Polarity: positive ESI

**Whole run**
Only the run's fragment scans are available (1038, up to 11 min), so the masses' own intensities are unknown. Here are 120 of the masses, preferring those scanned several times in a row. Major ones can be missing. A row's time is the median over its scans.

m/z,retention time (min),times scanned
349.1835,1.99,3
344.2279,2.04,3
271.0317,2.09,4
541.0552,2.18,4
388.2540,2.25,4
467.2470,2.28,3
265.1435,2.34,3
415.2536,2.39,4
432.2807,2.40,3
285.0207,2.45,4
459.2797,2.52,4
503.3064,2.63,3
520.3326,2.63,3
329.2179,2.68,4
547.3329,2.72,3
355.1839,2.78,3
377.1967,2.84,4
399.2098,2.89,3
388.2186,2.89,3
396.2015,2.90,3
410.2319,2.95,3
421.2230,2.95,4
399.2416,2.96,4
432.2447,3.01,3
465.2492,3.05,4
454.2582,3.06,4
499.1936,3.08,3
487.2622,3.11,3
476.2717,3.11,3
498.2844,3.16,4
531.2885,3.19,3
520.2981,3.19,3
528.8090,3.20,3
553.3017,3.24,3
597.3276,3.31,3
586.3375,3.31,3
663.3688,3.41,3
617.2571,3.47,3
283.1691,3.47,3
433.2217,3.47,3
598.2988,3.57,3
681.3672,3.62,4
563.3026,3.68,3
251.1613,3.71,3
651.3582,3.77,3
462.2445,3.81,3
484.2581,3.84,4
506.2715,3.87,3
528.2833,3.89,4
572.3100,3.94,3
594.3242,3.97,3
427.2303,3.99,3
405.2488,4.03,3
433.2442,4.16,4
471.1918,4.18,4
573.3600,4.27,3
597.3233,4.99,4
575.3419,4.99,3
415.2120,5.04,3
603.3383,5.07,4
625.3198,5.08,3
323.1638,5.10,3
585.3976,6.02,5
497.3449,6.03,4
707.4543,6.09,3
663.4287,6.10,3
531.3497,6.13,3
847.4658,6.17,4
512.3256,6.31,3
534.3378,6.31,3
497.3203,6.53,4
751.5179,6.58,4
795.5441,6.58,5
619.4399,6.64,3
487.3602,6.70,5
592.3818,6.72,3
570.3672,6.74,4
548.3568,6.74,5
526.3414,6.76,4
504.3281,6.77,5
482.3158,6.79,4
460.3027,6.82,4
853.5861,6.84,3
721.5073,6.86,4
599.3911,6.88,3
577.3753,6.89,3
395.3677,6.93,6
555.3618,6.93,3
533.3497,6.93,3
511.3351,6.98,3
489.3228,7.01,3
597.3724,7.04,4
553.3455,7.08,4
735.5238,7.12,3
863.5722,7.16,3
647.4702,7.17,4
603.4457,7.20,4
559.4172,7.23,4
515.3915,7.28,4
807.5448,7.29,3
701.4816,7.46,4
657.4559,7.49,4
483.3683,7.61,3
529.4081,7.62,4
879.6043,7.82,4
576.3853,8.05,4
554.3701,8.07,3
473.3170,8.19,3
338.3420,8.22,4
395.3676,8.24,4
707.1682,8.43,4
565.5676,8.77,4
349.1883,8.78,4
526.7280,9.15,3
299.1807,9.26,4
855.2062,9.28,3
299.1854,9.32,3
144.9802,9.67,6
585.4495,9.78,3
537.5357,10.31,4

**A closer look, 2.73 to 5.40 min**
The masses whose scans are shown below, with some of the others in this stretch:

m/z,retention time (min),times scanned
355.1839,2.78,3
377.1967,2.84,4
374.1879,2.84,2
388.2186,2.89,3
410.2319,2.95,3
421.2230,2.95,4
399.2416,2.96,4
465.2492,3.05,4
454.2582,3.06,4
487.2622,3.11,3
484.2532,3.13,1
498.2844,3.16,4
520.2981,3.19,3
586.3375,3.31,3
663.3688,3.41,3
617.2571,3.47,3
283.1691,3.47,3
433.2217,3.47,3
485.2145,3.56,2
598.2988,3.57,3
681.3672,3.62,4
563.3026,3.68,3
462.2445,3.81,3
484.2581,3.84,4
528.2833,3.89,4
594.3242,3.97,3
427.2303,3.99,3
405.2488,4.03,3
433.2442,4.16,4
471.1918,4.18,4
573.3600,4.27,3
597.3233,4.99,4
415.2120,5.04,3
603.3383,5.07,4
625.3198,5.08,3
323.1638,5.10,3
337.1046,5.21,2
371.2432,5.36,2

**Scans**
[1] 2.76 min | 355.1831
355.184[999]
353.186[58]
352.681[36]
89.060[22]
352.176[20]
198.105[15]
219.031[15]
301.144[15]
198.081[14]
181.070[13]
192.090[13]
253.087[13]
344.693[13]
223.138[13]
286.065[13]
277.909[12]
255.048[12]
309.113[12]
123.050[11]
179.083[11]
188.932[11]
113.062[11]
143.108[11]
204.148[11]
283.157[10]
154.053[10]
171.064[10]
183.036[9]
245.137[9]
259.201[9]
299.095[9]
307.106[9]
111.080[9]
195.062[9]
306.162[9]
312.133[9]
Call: Fragments with one fitting formula: 111.080 C7H11O+, 89.060 C4H9O2+. Commonly read as 89.060 (polyethylene glycol unit), though other structures fit.

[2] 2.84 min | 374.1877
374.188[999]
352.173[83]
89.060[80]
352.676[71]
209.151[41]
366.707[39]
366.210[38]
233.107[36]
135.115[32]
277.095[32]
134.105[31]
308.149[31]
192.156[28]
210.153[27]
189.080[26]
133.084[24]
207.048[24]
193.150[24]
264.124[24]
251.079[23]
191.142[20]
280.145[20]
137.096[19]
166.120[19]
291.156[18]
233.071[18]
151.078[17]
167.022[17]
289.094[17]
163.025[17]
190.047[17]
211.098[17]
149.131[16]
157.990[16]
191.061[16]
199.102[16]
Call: Fragments with one fitting formula: 137.096 C9H13O+, 89.060 C4H9O2+. Commonly read as 89.060 (polyethylene glycol unit), though other structures fit.

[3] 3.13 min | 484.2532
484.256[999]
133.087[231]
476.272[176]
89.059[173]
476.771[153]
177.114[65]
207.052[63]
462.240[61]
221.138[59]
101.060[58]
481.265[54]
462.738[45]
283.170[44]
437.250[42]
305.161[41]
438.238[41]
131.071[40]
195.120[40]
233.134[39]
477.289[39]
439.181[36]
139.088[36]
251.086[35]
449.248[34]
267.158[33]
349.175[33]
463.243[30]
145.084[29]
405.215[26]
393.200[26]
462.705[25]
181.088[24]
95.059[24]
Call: Fragments with one fitting formula: 131.071 C6H11O3+, 101.060 C5H9O2+, 89.059 C4H9O2+. Commonly read as 89.059 (polyethylene glycol unit), though other structures fit.

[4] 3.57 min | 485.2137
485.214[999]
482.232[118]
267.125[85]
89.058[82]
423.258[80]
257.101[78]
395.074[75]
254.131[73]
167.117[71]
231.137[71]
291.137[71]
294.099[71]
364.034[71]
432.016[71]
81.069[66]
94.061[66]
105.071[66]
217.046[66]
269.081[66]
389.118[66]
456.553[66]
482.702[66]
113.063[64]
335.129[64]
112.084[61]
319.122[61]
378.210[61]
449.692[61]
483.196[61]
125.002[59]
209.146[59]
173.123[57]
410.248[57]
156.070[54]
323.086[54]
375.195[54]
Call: Tentative composition C25H34NaO8+. A better scan would help confirm this.

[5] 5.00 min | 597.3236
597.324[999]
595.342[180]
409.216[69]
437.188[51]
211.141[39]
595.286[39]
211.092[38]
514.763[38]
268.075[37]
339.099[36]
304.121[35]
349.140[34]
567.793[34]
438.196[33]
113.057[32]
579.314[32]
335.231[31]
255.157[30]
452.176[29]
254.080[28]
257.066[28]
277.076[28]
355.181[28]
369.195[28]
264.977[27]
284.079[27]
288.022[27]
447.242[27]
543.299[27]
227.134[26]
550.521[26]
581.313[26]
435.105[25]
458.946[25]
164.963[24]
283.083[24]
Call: Composition C29H50NaO11+; not identified further. A better scan would help confirm this.

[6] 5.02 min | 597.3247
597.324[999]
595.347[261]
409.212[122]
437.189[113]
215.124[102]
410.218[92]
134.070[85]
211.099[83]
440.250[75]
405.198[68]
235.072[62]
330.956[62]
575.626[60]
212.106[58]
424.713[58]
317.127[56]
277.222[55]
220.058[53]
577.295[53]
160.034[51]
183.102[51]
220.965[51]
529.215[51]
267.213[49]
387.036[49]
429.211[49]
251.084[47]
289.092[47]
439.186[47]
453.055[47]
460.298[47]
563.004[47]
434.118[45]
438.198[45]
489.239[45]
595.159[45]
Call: Composition C29H50NaO11+; not identified further. A better scan would help confirm this.

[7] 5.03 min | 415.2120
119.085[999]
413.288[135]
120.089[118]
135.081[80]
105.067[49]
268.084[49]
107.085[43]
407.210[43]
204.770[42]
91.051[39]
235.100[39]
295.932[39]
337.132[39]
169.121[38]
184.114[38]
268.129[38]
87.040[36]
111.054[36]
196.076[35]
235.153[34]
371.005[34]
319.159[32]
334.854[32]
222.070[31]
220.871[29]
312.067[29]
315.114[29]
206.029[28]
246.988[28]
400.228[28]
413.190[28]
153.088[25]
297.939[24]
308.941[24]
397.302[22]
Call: Ion C24H31O6+, likely [M+H]+ of C24H30O6; structure open.
Annotated peaks:
  135.081 C9H11O+
  119.085 C9H11+
  107.085 C8H11+

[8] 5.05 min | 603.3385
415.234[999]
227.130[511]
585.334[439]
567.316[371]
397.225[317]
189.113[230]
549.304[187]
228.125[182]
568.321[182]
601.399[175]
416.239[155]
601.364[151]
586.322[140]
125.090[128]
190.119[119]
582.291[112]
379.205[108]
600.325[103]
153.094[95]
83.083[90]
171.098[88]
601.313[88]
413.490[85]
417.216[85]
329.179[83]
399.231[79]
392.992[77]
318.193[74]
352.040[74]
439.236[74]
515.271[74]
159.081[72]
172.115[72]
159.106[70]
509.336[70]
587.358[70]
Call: Tentative composition C30H51O12+. Another ion of the same compound would help confirm this.

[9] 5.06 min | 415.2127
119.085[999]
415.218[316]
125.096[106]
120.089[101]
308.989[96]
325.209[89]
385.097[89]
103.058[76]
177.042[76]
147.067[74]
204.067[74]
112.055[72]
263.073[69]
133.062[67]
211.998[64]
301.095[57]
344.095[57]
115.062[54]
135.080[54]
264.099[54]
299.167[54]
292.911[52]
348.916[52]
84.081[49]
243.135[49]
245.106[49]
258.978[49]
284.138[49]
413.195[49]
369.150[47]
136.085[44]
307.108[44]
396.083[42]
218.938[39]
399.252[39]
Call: Composition C24H31O6+; not identified further. A better scan would help confirm this.
Annotated peaks:
  135.080 C9H11O+
  125.096 C8H13O+
  119.085 C9H11+

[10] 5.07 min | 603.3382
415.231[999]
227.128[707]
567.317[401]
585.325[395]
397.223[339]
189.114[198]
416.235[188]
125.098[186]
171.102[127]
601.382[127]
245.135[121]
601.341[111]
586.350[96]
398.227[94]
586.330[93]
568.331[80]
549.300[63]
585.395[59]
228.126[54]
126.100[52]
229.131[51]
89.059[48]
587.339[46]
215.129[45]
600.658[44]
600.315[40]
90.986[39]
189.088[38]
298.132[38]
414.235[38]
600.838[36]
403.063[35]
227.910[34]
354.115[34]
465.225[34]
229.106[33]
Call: Tentative composition C30H51O12+. Another ion of the same compound would help confirm this.
Annotated peaks:
  585.325 C30H49O11+ loss of H2O
  567.317 C30H47O10+ loss of 2 H2O
  415.231 C21H35O8+
  397.223 C21H33O7+
  227.128 C12H19O4+
  171.102 C9H15O3+
  89.059 C4H9O2+

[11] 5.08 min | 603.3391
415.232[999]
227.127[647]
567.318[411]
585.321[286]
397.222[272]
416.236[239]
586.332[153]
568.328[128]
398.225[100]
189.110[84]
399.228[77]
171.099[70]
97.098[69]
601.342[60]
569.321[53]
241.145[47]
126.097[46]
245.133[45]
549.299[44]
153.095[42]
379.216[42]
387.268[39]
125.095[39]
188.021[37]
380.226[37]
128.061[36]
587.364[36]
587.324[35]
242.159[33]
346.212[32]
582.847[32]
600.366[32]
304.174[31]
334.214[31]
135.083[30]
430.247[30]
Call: Tentative composition C30H51O12+. Another ion of the same compound would help confirm this.
Annotated peaks:
  586.332 C30H50O11+•
  567.318 C30H47O10+ loss of 2 H2O
  415.232 C21H35O8+
  397.222 C21H33O7+
  245.133 C19H17+
  227.127 C12H19O4+

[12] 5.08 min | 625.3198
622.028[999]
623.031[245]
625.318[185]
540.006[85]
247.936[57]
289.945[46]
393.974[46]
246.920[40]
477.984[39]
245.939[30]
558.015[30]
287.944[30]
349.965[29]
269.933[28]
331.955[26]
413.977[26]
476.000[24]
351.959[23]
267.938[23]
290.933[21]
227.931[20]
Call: Tentative composition C30H50NaO12+. Another ion of the same compound would help confirm this. Some main peaks are unassigned, so the spectrum may be mixed.

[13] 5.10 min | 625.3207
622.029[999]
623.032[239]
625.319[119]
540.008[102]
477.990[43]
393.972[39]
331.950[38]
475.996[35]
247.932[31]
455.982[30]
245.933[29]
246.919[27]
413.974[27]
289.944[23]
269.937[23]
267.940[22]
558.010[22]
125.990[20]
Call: Tentative composition C30H50NaO12+. Another ion of the same compound would help confirm this. Some main peaks are unassigned, so the spectrum may be mixed.

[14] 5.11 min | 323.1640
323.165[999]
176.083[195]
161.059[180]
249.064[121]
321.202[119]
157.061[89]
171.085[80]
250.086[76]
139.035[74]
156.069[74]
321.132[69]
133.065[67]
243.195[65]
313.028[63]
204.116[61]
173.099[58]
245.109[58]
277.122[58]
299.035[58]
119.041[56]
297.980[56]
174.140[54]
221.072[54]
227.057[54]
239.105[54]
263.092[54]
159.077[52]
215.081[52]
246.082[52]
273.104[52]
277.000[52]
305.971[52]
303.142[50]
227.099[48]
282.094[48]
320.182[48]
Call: Tentative composition C21H23O3+.

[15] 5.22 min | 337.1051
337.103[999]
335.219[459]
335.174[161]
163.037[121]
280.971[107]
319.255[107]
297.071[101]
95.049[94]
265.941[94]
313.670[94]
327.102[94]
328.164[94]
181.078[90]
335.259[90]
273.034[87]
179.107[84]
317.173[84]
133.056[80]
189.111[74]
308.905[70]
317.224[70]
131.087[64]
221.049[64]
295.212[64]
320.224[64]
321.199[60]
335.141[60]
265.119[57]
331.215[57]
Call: Tentative composition C18H18NaO5+. A better scan would help confirm this.

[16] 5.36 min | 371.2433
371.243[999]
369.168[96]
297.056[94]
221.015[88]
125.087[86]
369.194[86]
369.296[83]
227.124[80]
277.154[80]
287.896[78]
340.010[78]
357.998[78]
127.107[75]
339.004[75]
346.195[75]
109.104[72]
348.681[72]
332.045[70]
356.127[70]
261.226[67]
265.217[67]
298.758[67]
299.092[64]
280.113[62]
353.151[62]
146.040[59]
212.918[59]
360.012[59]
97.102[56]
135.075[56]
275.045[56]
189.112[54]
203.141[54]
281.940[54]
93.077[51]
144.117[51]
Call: Tentative composition C20H35O6+. A better scan would help confirm this.

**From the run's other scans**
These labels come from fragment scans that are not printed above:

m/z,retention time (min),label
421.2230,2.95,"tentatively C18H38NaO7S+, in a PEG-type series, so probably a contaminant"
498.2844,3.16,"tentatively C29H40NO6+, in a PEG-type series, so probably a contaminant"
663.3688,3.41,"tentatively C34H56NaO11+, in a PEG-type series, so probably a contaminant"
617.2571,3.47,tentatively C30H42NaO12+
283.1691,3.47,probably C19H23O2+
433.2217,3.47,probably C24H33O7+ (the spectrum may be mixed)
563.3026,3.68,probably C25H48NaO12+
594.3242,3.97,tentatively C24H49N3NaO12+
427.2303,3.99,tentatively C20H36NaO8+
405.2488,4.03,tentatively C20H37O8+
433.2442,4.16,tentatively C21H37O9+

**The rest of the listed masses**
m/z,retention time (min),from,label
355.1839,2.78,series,"probably an ethoxylated polymer, one of a series with steps of C2H4O"
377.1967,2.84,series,"probably an ethoxylated polymer, one of a series with steps of C2H4O"
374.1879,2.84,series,"probably an ethoxylated polymer, one of a series with steps of C2H4O"
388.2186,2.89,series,"probably an ethoxylated polymer, one of a series with steps of C2H4O"
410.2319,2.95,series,"probably an ethoxylated polymer, one of a series with steps of C2H4O"
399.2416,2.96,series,"probably an ethoxylated polymer, one of a series with steps of C2H4O"
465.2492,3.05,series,"probably an ethoxylated polymer, one of a series with steps of C2H4O"
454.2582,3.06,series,"probably an ethoxylated polymer, one of a series with steps of C2H4O"
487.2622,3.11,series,"probably an ethoxylated polymer, one of a series with steps of C2H4O"
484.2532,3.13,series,"probably an ethoxylated polymer, one of a series with steps of C2H4O"
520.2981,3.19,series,"probably an ethoxylated polymer, one of a series with steps of C2H4O"
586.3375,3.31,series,"probably an ethoxylated polymer, one of a series with steps of C2H4O"
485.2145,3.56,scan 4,tentatively C25H34NaO8+
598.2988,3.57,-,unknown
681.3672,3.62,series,"probably an ethoxylated polymer, one of a series with steps of C2H4O"
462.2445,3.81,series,"probably an ethoxylated polymer, one of a series with steps of C2H4O"
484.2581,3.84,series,"probably an ethoxylated polymer, one of a series with steps of C2H4O"
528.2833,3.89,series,"probably an ethoxylated polymer, one of a series with steps of C2H4O"
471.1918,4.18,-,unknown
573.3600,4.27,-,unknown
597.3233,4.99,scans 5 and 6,probably C29H50NaO11+
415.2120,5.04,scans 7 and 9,probably C24H30O6 [M+H]+
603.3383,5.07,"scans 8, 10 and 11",tentatively C30H51O12+
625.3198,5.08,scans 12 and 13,tentatively C30H50NaO12+ (the spectrum may be mixed)
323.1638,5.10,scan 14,tentatively C21H23O3+
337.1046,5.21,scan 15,tentatively C18H18NaO5+
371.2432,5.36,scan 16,tentatively C20H35O6+